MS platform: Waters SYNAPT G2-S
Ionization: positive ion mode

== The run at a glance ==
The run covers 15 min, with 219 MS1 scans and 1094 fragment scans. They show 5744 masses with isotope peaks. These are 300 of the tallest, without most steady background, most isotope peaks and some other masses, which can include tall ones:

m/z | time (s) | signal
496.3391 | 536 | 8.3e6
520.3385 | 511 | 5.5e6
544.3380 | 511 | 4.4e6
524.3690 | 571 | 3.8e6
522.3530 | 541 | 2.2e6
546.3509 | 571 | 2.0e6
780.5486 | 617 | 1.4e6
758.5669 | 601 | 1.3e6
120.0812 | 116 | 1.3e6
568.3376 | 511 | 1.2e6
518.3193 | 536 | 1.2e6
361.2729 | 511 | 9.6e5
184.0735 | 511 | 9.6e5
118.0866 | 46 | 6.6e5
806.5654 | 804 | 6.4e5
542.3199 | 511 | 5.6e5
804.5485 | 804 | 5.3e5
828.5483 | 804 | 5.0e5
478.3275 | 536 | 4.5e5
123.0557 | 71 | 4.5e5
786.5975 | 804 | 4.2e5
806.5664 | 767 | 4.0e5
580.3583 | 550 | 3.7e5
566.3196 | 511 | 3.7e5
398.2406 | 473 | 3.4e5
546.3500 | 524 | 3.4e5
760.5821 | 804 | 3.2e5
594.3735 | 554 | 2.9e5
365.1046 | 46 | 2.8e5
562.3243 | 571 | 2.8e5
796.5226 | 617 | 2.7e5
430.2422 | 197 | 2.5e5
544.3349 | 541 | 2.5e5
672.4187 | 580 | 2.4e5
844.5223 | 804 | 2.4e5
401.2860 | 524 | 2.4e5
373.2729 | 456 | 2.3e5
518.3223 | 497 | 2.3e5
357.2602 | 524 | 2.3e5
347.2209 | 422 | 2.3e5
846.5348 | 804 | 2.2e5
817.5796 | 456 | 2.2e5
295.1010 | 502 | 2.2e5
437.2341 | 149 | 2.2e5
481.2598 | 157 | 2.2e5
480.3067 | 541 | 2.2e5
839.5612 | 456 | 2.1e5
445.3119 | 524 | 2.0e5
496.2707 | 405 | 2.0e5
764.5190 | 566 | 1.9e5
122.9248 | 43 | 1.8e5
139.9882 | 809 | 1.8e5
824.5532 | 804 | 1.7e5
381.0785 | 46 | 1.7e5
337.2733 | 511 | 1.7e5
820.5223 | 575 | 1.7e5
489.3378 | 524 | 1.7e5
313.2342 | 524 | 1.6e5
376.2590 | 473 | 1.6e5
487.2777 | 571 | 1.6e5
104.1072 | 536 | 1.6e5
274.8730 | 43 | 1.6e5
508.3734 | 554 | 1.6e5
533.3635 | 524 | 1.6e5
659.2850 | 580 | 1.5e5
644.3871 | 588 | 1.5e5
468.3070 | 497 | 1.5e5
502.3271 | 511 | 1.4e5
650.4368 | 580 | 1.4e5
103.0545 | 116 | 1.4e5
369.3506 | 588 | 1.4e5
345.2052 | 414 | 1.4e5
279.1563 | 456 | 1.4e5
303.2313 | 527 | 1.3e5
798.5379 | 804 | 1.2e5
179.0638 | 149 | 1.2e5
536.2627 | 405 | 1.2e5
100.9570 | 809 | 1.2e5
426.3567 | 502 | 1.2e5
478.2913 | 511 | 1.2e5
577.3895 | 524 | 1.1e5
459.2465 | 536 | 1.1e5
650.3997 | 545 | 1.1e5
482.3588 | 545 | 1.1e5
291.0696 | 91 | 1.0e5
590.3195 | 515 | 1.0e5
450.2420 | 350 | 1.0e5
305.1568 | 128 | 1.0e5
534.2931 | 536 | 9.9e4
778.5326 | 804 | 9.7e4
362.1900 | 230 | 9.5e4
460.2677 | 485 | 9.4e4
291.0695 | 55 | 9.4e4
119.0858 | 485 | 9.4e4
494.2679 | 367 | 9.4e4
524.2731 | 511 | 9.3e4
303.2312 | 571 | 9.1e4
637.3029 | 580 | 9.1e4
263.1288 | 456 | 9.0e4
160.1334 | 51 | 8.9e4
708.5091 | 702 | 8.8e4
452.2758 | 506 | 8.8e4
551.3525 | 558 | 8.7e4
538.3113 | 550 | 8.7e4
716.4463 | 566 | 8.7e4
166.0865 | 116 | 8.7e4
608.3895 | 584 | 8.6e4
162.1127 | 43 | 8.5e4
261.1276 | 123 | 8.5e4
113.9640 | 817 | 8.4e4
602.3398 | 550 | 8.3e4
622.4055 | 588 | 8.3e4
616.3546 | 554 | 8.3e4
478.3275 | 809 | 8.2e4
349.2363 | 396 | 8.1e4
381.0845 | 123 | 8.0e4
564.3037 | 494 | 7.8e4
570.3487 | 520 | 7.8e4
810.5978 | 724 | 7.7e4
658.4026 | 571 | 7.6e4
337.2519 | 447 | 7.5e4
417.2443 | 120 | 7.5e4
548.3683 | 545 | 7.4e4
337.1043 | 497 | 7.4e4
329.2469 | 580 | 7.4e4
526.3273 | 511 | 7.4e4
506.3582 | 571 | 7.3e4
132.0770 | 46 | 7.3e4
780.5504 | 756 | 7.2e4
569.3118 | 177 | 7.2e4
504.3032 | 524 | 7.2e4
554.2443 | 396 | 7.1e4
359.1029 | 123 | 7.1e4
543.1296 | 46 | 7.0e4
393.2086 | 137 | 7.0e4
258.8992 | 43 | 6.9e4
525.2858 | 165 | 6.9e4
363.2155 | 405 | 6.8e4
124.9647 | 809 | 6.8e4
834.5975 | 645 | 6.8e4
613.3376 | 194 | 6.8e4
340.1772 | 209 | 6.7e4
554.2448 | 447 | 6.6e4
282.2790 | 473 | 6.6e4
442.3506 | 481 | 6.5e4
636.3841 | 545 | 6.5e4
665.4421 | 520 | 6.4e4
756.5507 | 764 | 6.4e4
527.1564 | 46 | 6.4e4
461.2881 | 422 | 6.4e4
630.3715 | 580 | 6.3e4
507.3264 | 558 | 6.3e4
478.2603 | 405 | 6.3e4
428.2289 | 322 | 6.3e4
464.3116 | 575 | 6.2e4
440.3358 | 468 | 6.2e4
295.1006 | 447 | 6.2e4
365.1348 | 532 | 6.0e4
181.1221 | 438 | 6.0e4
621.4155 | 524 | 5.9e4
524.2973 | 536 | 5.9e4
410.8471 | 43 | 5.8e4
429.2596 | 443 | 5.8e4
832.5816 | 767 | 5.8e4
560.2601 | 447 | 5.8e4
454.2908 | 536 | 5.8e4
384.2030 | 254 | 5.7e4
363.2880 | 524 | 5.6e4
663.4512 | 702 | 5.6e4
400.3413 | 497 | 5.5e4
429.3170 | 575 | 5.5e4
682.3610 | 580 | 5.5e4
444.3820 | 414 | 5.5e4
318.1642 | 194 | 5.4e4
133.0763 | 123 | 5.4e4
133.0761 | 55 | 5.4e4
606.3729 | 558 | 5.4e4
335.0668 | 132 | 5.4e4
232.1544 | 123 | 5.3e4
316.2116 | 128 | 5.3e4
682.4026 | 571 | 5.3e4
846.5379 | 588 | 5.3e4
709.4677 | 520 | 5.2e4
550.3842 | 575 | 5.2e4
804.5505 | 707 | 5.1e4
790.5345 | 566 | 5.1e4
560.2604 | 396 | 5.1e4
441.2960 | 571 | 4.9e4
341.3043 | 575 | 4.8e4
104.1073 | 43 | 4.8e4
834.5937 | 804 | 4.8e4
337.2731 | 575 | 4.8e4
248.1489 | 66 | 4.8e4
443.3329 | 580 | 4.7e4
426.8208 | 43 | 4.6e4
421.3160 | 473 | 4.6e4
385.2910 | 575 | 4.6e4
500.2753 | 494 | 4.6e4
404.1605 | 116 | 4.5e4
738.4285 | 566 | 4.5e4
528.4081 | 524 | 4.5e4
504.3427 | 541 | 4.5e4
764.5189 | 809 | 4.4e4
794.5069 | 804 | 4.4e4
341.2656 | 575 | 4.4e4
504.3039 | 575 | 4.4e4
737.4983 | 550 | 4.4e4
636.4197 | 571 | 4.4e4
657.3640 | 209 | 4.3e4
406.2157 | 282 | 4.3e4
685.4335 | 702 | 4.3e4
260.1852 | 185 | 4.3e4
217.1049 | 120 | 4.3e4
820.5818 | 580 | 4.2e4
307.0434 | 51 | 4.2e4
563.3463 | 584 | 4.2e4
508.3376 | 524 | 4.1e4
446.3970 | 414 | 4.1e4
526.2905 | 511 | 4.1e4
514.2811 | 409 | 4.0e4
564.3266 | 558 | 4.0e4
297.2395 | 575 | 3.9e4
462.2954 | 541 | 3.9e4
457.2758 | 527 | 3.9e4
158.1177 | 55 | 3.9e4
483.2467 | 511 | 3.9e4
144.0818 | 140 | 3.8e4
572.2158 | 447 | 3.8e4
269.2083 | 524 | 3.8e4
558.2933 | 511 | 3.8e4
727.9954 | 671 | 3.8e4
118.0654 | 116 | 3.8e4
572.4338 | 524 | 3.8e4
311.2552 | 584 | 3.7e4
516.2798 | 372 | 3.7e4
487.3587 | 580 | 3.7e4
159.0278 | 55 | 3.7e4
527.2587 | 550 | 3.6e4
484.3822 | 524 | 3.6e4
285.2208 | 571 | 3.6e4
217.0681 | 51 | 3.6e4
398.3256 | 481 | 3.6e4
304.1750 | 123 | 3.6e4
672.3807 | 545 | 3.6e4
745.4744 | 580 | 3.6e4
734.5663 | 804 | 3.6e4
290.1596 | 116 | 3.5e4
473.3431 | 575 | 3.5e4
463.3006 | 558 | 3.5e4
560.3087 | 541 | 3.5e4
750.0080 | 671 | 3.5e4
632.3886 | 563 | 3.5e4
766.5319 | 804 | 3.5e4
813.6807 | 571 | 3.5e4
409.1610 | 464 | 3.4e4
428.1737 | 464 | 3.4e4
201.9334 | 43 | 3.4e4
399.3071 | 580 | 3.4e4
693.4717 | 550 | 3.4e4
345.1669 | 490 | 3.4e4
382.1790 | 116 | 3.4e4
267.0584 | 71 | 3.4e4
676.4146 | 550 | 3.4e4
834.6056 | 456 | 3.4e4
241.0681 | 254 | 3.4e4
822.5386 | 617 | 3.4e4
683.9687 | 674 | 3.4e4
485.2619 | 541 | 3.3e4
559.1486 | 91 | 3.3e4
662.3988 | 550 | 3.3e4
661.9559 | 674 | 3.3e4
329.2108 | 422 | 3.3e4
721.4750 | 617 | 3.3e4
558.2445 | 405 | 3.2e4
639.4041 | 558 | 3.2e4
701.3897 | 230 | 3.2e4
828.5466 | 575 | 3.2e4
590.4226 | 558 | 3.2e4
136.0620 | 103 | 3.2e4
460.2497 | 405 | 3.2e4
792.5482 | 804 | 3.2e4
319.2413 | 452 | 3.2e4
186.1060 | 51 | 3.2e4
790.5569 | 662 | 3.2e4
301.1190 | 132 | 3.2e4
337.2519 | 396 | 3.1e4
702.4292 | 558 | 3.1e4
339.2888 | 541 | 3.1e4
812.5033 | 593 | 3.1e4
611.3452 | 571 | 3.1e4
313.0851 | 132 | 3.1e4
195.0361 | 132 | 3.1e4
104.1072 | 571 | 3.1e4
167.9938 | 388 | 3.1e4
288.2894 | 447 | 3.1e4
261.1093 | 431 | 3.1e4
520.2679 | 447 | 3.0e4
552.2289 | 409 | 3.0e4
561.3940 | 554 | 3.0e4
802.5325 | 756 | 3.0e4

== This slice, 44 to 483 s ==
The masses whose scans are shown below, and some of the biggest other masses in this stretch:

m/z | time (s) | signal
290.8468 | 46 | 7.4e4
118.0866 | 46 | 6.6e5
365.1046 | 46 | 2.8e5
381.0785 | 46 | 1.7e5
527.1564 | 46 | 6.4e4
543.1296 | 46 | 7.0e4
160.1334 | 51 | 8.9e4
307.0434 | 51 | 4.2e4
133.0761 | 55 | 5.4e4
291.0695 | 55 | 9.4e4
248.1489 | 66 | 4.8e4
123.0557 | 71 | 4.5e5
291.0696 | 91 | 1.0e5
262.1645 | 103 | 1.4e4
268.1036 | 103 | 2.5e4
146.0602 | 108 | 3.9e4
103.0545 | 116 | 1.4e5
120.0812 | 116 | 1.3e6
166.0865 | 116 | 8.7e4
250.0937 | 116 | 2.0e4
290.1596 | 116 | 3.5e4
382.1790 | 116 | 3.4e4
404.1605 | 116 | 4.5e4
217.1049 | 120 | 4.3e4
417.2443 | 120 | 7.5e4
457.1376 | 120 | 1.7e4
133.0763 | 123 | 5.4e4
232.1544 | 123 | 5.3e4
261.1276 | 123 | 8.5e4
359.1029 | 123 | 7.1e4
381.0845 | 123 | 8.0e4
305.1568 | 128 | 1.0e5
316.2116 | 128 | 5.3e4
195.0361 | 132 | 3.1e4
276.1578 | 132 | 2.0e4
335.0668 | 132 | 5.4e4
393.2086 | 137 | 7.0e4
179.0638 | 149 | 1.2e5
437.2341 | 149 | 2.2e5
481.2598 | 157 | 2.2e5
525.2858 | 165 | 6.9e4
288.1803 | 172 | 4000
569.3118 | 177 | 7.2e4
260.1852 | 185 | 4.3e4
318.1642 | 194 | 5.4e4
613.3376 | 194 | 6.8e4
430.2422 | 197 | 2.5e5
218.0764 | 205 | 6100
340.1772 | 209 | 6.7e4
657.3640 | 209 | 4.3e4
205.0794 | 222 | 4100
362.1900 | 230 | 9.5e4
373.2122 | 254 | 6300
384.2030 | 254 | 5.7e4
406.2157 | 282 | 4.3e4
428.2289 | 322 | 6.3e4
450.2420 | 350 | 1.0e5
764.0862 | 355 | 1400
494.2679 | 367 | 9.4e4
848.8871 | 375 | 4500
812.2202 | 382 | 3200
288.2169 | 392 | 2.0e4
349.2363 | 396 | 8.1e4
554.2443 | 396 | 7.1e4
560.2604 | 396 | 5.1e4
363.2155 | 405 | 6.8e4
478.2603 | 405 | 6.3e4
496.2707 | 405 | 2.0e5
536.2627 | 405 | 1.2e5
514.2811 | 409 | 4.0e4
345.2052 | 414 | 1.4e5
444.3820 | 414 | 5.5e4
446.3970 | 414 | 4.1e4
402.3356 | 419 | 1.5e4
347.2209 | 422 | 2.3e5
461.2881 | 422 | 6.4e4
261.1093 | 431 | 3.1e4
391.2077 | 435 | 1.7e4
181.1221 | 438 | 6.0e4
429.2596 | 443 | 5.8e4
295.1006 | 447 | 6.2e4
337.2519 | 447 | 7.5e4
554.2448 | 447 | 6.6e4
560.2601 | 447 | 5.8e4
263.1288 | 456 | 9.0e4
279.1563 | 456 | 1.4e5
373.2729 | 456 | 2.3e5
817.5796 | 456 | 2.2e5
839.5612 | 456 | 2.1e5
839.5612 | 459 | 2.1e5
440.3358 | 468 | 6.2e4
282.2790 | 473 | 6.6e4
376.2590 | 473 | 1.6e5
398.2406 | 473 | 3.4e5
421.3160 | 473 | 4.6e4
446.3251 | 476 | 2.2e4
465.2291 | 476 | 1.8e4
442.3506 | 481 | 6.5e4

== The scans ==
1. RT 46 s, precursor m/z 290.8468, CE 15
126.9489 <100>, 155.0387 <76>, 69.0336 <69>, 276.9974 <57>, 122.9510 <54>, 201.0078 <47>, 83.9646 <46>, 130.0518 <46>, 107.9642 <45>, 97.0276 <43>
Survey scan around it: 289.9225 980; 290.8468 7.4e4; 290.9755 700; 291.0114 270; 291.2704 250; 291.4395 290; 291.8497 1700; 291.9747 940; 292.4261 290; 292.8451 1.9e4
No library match. No confident formula.

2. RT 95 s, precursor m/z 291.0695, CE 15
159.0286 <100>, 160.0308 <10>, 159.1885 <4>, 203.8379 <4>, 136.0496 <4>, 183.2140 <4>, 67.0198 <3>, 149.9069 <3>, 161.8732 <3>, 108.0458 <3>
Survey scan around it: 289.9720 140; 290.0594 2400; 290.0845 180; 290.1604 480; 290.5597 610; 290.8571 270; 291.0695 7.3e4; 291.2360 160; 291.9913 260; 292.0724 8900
[M+Na]+ of C10H12N4O5, probably Inosine, O=c1nc[nH]c2c1ncn2C1OC(CO)C(O)C1O. Confidence 0.85. Likely class: Purine nucleosides. This ion alone may not settle the call.
Assigned peaks:
159.0286 = C5H4N4NaO+

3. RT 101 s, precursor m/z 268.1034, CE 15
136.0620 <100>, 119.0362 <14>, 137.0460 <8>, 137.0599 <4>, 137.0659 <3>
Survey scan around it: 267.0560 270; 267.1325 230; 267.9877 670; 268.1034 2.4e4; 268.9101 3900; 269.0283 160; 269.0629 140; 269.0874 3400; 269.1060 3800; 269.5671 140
[M+H]+ of C10H13N5O4, probably Adenosine, Nc1ncnc2c1ncn2C1OC(CO)C(O)C1O. Confidence 0.84.
Possible structures for C10H13N5O4 [M+H]+ (probability):
Adenosine, Nc1ncnc2c1ncn2C1OC(CO)C(O)C1O 0.84
not listed 0.16
Assigned peaks:
137.0460 = C5H5N4O+
136.0620 = C5H6N5+ protonated adenine
119.0362 = C5H3N4+

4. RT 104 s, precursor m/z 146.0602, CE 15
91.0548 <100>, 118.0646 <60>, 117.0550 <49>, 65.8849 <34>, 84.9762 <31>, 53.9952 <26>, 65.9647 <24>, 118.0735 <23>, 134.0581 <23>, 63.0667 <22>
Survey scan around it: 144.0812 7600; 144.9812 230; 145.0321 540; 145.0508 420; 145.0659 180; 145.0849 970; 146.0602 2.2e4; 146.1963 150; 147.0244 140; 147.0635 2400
The ion is C9H8NO+. A better scan would help confirm this. Much of the strong signal is not assigned to this ion.

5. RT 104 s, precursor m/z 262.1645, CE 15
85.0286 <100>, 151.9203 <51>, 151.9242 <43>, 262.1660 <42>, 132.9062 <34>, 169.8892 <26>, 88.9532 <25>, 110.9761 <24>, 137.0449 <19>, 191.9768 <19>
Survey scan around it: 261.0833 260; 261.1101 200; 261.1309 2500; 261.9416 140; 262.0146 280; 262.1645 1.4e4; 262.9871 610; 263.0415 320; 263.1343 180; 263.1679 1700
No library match. No confident formula.

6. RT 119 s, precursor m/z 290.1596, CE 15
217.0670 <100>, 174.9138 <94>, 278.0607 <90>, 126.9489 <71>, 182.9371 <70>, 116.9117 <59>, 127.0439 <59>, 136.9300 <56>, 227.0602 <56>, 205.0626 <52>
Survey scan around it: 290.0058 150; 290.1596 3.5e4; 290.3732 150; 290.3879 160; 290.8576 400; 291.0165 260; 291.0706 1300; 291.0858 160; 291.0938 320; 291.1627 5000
The ion is C13H24NO6+. A better scan would help confirm this. Much of the strong signal is not assigned to this ion.

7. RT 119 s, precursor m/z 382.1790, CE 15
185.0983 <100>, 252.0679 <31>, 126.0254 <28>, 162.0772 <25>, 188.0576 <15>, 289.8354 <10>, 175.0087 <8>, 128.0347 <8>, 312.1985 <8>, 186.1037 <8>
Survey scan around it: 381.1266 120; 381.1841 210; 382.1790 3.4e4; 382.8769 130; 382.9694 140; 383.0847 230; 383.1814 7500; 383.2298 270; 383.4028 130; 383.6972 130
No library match. No confident formula.

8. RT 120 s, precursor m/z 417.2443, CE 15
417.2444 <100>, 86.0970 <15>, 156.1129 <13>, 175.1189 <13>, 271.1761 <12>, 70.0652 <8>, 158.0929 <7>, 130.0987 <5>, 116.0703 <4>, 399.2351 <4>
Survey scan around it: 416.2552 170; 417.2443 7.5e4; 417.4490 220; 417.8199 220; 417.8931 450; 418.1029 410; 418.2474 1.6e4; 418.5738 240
C17H33N6O6+; most likely C17H32N6O6 as [M+H]+. No structure assigned. Confidence 0.89.
Assigned peaks:
417.2444 = precursor
399.2351 = C17H31N6O5+
271.1761 = C12H23N4O3+
175.1189 = C6H15N4O2+
158.0929 = C6H12N3O2+
156.1129 = C7H14N3O+
130.0987 = C5H12N3O+
116.0703 = C5H10NO2+
86.0970 = C5H12N+
70.0652 = C4H8N+

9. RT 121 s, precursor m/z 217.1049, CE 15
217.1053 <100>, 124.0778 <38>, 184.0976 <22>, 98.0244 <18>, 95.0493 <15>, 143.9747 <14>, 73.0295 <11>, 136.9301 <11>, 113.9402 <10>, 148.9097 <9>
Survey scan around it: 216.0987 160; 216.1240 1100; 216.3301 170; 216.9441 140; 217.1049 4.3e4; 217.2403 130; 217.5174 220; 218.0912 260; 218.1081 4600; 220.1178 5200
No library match. No confident formula.

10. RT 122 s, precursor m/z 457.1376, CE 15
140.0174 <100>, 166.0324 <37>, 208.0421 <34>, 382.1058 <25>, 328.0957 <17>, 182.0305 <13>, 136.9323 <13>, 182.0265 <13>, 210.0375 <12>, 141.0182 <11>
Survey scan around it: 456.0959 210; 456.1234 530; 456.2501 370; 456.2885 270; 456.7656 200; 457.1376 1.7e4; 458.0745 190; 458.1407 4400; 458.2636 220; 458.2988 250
Tentatively acetaminophen glutathione conjugate, CC(=O)Nc1ccc(O)c(SCC(NC(=O)CCC(N)C(=O)O)C(=O)NCC(=O)O)c1 or a related isomer (C18H24N4O8S, [M+H]+). Confidence 0.50.
Possible structures for C18H24N4O8S [M+H]+ (probability):
acetaminophen glutathione conjugate, CC(=O)Nc1ccc(O)c(SCC(NC(=O)CCC(N)C(=O)O)C(=O)NCC(=O)O)c1 0.40
CC(=O)Nc1ccc(O)cc1SCC(NC(=O)CCC(N)C(=O)O)C(=O)NCC(=O)O 0.03
not listed 0.57
Assigned peaks:
382.1058 = C16H20N3O6S+
328.0957 = C13H18N3O5S+
210.0375 = C13H8NS+
208.0421 = C8H8N4OS+•
182.0305 = C4H8NO7+
182.0265 = C8H8NO2S+
166.0324 = C8H8NOS+
140.0174 = C6H6NOS+

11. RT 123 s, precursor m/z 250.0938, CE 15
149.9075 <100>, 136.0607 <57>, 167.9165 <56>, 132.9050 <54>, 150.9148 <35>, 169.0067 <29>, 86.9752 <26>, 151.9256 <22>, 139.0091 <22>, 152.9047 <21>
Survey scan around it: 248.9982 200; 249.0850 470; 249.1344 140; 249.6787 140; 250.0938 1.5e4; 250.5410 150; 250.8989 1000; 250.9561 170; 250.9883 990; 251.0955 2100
Best ion formula, uncertain: C10H12N5O3+. A better scan would help confirm this. Much of the strong signal is not assigned to this ion.

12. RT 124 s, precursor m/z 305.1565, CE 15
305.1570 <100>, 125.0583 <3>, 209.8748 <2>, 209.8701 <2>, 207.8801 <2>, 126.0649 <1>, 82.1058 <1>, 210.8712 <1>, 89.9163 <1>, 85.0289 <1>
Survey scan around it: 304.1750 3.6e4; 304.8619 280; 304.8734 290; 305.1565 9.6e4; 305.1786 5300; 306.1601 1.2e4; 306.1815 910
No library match. No confident formula.

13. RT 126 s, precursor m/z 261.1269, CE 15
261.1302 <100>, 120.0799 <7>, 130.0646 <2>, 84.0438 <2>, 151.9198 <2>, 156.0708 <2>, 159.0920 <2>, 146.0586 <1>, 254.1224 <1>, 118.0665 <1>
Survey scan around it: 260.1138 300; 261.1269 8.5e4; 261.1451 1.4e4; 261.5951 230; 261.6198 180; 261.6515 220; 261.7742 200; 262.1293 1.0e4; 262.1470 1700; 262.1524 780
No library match. No confident formula.

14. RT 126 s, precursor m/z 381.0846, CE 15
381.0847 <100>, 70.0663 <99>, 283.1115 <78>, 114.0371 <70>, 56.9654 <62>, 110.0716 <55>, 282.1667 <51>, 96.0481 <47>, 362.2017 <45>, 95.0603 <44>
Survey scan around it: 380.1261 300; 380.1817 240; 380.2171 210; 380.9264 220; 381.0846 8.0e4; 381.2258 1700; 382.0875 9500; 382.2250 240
Best ion formula, uncertain: C11H23N2NaO7PS+. A better scan would help confirm this.

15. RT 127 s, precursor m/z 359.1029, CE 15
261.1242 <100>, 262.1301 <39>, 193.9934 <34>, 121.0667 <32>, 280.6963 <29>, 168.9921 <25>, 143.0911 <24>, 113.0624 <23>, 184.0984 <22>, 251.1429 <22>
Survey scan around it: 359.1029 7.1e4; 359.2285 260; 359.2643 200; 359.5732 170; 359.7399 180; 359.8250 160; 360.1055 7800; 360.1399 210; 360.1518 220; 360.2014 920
C11H24N2O7PS+; most likely C11H23N2O7PS as [M+H]+. No structure assigned.

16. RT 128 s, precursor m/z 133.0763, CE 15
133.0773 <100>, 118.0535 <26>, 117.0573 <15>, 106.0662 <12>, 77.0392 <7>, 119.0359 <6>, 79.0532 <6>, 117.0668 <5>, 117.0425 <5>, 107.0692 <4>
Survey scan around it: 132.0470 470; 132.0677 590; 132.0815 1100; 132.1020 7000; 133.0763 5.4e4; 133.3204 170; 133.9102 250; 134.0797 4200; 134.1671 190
Tentatively 5-Methylbenzimidazole, Cc1ccc2nc[nH]c2c1 (C8H8N2, [M+H]+). A better scan would help confirm this. Confidence 0.66.
Possible structures for C8H8N2 [M+H]+ (probability):
5-Methylbenzimidazole, Cc1ccc2nc[nH]c2c1 0.66
4-methyl-1H-benzimidazole, Cc1cccc2[nH]cnc12 0.07
not listed 0.27
Assigned peaks:
133.0773 = precursor
118.0535 = C7H6N2+•
117.0573 = C8H7N+•
106.0662 = C7H8N+
77.0392 = C6H5+

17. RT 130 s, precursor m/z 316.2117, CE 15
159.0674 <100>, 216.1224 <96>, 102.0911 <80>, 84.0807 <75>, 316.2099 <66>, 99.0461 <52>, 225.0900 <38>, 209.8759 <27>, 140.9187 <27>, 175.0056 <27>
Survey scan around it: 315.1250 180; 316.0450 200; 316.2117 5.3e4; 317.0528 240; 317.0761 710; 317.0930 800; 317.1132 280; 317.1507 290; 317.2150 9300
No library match. No confident formula.

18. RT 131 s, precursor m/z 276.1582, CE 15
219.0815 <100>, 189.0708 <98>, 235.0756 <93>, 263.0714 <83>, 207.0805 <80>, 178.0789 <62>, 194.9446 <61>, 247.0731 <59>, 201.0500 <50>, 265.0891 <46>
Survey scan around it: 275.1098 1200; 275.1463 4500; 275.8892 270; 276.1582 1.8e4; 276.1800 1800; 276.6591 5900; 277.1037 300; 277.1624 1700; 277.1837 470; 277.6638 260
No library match. No confident formula.

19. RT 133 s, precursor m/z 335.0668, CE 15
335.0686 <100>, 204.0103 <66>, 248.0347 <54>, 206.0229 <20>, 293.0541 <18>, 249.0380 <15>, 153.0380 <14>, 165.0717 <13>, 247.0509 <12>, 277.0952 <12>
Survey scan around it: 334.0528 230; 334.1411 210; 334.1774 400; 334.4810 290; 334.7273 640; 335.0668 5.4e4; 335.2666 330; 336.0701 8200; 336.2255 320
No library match. No confident formula.

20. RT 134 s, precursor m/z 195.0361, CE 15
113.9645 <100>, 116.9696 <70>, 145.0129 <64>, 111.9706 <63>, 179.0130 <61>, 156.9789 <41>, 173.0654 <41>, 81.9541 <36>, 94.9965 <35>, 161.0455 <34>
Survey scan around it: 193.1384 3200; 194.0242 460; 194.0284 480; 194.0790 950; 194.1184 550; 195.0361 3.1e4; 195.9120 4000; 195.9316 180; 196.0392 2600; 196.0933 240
Likely inorganic or metal-containing ion. A better scan would help confirm this. Confidence 0.78.

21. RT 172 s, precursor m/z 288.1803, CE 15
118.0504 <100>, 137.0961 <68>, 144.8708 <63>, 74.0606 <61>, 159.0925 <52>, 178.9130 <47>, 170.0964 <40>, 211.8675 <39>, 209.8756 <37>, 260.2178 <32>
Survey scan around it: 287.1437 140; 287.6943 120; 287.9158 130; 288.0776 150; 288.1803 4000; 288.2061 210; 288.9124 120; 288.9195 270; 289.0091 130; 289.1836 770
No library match. No confident formula.

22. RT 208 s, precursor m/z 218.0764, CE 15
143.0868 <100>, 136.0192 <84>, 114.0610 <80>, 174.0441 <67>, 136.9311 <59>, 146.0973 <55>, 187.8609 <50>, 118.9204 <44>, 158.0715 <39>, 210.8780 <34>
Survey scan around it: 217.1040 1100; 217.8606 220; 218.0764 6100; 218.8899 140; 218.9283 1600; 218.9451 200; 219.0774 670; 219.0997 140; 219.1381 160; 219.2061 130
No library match. No confident formula.

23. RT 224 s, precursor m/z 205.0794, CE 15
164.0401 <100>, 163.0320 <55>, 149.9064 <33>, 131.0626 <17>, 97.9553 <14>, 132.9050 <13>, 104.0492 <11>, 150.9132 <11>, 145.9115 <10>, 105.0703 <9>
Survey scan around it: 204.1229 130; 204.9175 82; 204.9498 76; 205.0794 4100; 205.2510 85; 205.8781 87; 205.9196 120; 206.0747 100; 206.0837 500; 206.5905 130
C11H13N2S+; most likely C11H12N2S as [M+H]+. No structure assigned. A better scan would help confirm this. Confidence 0.92.
Possible structures for C11H12N2S [M+H]+ (probability):
6-methyl-2-prop-2-enylsulfanyl-1H-benzimidazole, C=CCSc1nc2ccc(C)cc2[nH]1 0.34
4-methyl-2-prop-2-enylsulfanyl-1H-benzimidazole, C=CCSc1nc2c(C)cccc2[nH]1 0.04
not listed 0.62
Assigned peaks:
164.0401 = C8H8N2S+•
163.0320 = C8H7N2S+
105.0703 = C8H9+
104.0492 = C7H6N+

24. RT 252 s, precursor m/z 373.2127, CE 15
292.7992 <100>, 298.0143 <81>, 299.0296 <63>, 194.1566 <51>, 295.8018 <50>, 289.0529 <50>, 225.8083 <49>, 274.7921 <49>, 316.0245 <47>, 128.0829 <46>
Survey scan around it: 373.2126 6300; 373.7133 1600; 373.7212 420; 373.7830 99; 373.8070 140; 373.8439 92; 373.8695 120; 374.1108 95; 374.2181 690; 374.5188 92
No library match. No confident formula.

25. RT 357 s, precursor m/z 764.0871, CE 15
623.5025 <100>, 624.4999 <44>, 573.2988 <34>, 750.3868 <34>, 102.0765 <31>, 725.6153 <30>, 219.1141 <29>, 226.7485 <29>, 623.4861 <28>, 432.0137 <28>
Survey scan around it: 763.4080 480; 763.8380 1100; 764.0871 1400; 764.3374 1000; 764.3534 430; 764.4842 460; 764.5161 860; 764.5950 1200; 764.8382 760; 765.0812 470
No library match. No confident formula. The spectrum may be mixed.

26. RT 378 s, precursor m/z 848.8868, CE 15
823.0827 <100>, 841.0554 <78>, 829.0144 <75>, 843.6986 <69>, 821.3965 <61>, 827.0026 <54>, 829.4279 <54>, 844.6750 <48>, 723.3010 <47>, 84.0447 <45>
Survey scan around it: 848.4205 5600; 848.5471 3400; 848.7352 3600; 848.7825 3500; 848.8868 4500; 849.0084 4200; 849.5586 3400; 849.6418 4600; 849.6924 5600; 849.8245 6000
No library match. No confident formula. The spectrum may be mixed.

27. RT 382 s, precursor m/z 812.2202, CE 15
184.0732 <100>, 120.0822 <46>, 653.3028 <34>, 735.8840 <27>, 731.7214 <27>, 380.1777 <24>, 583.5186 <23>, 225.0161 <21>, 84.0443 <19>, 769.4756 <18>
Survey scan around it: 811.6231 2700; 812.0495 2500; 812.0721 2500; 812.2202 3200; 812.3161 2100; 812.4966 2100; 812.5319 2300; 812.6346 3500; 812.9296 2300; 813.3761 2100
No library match. No confident formula. The spectrum may be mixed.

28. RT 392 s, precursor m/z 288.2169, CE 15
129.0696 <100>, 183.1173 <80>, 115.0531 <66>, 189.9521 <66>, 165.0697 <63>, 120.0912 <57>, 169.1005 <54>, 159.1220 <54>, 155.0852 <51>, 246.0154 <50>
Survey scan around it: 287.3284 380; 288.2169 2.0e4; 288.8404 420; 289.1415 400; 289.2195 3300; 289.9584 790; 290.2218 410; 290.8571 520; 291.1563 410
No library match. No confident formula.

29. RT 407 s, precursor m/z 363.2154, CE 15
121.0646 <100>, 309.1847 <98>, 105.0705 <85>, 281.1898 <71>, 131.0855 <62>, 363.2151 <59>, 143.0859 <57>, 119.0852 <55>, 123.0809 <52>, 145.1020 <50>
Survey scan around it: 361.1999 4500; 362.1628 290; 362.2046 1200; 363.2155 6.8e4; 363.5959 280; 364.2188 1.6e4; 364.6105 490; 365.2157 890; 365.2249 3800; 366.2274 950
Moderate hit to Hydrocortisone, CC12CCC(=O)C=C1CCC1C2C(O)CC2(C)C1CCC2(O)C(=O)CO; C21H30O5 as [M+H]+. The formula is firmer than the structure.
Assigned peaks:
363.2151 = precursor
145.1020 = C11H13+
143.0859 = C11H11+
131.0855 = C10H11+
123.0809 = C8H11O+
121.0646 = C8H9O+
119.0852 = C9H11+
105.0705 = C8H9+

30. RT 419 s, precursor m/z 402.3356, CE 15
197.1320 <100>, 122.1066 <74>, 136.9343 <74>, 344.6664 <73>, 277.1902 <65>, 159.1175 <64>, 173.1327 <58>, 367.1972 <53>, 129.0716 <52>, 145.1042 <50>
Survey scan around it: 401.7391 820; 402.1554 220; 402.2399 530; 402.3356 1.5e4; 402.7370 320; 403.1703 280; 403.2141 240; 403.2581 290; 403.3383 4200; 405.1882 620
Best ion formula, uncertain: C26H44NO2+. Much of the strong signal is not assigned to this ion.

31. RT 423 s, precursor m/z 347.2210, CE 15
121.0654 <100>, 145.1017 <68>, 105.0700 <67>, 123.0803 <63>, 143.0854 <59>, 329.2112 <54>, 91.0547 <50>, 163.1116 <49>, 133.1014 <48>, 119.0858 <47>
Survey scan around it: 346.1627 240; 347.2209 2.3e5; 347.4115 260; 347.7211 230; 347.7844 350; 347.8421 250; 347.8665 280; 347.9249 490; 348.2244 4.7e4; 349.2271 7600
[M+H]+ of Corticosterone (C21H30O4); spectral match. CC12CCC(=O)C=C1CCC1C2C(O)CC2(C)C(C(=O)CO)CCC12 Regioisomers cannot be ruled out by MS2.
Assigned peaks:
329.2112 = C21H29O3+
163.1116 = C11H15O+
145.1017 = C11H13+
143.0854 = C11H11+
133.1014 = C10H13+
123.0803 = C8H11O+
121.0654 = C8H9O+
119.0858 = C9H11+
105.0700 = C8H9+
91.0547 = C7H7+

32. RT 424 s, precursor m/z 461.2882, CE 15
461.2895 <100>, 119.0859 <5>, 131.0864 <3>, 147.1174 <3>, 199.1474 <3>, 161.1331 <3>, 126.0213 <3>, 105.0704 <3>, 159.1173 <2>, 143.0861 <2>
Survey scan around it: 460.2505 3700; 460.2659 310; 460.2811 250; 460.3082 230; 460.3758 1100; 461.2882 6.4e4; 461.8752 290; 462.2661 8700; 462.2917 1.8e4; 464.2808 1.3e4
C27H41O6+; most likely C27H40O6 as [M+H]+. No structure assigned. A better scan would help confirm this. Confidence 0.71.
Assigned peaks:
461.2895 = precursor
161.1331 = C12H17+
159.1173 = C12H15+
147.1174 = C11H15+
143.0861 = C11H11+
131.0864 = C10H11+
119.0859 = C9H11+
105.0704 = C8H9+

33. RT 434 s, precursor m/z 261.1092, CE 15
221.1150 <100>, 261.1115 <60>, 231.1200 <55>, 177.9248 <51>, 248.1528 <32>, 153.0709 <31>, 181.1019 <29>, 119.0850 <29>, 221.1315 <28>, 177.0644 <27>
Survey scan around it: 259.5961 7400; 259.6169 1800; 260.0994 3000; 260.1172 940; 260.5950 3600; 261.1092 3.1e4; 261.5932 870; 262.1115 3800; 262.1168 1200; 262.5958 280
Best ion formula, uncertain: C13H18NaO4+. Much of the strong signal is not assigned to this ion.

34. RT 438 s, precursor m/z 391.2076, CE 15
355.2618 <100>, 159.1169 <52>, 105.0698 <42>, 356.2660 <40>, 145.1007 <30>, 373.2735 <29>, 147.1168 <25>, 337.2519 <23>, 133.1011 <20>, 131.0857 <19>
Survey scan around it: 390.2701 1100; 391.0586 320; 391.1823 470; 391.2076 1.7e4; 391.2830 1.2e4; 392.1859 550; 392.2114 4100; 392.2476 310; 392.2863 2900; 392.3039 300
Best ion formula, uncertain: C20H32NaO6+. A better scan would help confirm this. Confidence 0.78. The spectrum may be mixed.
Assigned peaks:
159.1169 = C12H15+
147.1168 = C11H15+
145.1007 = C11H13+
133.1011 = C10H13+
131.0857 = C10H11+
105.0698 = C8H9+

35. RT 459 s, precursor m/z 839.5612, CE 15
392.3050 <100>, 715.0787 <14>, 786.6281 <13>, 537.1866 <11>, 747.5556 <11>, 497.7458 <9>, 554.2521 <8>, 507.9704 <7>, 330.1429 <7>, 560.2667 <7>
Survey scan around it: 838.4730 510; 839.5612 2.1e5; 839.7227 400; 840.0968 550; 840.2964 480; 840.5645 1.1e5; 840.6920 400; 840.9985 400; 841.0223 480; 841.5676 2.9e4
Best ion formula, uncertain: C48H80NaO10+. Confidence 0.54.
Assigned peaks:
392.3050 = C26H41NaO+•

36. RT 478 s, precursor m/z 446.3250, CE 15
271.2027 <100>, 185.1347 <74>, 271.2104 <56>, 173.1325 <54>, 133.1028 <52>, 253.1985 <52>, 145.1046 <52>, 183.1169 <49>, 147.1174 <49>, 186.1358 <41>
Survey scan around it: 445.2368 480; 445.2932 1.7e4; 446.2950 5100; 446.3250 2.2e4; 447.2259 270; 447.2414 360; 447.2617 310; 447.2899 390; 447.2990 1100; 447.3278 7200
Best ion formula, uncertain: C27H44NO4+.

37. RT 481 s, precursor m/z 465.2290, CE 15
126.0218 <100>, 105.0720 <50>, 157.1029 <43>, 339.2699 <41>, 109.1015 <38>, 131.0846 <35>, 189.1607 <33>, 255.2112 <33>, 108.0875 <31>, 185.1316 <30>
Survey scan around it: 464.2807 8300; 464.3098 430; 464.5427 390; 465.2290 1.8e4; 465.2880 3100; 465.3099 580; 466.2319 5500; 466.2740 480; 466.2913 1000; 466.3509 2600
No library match. No confident formula.

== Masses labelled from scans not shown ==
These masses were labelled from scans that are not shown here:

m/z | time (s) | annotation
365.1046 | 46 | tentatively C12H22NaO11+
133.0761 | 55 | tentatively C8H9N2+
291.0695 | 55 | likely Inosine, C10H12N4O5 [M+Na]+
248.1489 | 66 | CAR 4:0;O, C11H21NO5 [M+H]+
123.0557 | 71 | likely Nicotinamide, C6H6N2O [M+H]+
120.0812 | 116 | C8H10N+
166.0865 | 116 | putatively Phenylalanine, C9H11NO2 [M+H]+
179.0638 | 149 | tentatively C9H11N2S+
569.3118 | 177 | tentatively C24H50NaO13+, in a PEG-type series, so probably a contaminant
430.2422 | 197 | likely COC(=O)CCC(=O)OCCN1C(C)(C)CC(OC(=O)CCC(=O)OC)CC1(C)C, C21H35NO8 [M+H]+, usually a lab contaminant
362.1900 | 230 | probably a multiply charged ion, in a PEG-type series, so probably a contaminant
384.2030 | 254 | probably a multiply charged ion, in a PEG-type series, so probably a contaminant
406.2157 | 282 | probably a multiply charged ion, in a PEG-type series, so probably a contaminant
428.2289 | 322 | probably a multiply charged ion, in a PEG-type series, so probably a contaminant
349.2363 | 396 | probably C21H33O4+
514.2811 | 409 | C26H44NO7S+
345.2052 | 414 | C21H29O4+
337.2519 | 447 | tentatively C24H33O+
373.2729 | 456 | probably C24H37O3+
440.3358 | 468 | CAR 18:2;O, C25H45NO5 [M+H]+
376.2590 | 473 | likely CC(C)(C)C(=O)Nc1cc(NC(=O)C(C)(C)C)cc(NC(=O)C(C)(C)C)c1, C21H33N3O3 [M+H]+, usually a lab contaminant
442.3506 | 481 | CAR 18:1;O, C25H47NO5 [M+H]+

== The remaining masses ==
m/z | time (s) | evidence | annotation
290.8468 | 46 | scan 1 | unassigned
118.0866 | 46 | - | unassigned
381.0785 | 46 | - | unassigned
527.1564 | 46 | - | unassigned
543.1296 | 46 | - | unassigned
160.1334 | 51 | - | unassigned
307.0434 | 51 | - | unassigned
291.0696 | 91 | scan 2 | likely Inosine, C10H12N4O5 [M+Na]+
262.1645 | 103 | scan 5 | unassigned
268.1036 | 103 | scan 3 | likely Adenosine, C10H13N5O4 [M+H]+
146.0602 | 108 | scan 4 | probably C9H8NO+ (the spectrum may be mixed)
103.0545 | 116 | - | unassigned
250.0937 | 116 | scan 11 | tentatively C10H12N5O3+ (the spectrum may be mixed)
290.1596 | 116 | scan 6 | probably C13H24NO6+ (the spectrum may be mixed)
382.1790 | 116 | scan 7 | unassigned
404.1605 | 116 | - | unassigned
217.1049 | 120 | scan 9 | unassigned
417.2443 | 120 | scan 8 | probably C17H32N6O6 [M+H]+
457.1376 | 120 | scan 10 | tentatively acetaminophen glutathione conjugate or an isomer, C18H24N4O8S [M+H]+
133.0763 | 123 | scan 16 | tentatively 5-Methylbenzimidazole, C8H8N2 [M+H]+
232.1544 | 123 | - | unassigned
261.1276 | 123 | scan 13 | unassigned
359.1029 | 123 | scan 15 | probably C11H23N2O7PS [M+H]+
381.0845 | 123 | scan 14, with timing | probably [M+Na]+ of the molecule that gives 359.1029 (C11H23N2O7PS)
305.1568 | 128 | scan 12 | unassigned
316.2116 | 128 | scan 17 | unassigned
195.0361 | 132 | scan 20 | probably an inorganic or metal-containing ion
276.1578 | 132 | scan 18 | unassigned
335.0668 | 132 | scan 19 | unassigned
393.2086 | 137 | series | probably an ethoxylated polymer, in a series with steps of C2H4O
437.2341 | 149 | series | probably an ethoxylated polymer, in a series with steps of C2H4O
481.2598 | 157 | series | probably an ethoxylated polymer, in a series with steps of C2H4O
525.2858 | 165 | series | probably an ethoxylated polymer, in a series with steps of C2H4O
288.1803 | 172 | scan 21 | unassigned
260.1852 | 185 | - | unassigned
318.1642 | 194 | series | probably an ethoxylated polymer, in a series with steps of C2H4O
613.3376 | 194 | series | probably an ethoxylated polymer, in a series with steps of C2H4O
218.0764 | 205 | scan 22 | unassigned
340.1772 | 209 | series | probably an ethoxylated polymer, in a series with steps of C2H4O
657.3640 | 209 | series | probably an ethoxylated polymer, in a series with steps of C2H4O
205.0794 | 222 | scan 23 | probably C11H12N2S [M+H]+
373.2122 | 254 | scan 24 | unassigned
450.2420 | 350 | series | probably an ethoxylated polymer, in a series with steps of C2H4O
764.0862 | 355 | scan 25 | unassigned
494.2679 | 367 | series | probably an ethoxylated polymer, in a series with steps of C2H4O
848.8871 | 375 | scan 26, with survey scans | probably an isotope peak of 848.5453
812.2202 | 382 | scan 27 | unassigned
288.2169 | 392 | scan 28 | unassigned
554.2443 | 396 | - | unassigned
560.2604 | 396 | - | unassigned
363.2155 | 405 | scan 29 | tentatively Hydrocortisone or an isomer, C21H30O5 [M+H]+
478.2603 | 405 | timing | probably [M+H-2H2O]+ of the molecule that gives 514.2811 (C26H43NO7S)
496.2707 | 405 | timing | probably [M+H-H2O]+ of the molecule that gives 514.2811 (C26H43NO7S)
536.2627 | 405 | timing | probably [M+Na]+ of the molecule that gives 514.2811 (C26H43NO7S)
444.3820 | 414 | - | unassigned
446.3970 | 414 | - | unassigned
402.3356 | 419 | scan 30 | tentatively C26H44NO2+ (the spectrum may be mixed)
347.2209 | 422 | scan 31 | putatively Corticosterone, C21H30O4 [M+H]+
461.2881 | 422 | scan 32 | probably C27H40O6 [M+H]+
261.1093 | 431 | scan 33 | tentatively C13H18NaO4+ (the spectrum may be mixed)
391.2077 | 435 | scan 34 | tentatively C20H32NaO6+ (the spectrum may be mixed)
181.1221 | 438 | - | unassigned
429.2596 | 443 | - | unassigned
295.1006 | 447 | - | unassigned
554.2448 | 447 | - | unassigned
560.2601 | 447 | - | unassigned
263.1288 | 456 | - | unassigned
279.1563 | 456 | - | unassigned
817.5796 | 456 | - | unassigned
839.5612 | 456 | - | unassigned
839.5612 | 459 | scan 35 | tentatively C48H80NaO10+
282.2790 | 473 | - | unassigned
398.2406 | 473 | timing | probably [M+Na]+ of the molecule that gives 376.2590 (C21H33N3O3), usually a lab contaminant
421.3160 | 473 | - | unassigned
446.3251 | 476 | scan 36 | tentatively C27H44NO4+
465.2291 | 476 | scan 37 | unassigned

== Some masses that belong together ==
- At 123 s, 2 masses probably come from one molecule, C11H23N2O7PS: 359.1029 [M+H]+ and 381.0845 [M+Na]+.
- At 409 s, 4 masses probably come from one molecule, C26H43NO7S: 514.2811 [M+H]+, 536.2627 [M+Na]+, 496.2707 [M+H-H2O]+ and 478.2603 [M+H-2H2O]+.
- At 473 s, 2 masses probably come from one molecule, likely CC(C)(C)C(=O)Nc1cc(NC(=O)C(C)(C)C)cc(NC(=O)C(C)(C)C)c1 (C21H33N3O3), usually a lab contaminant: 376.2590 [M+H]+ and 398.2406 [M+Na]+.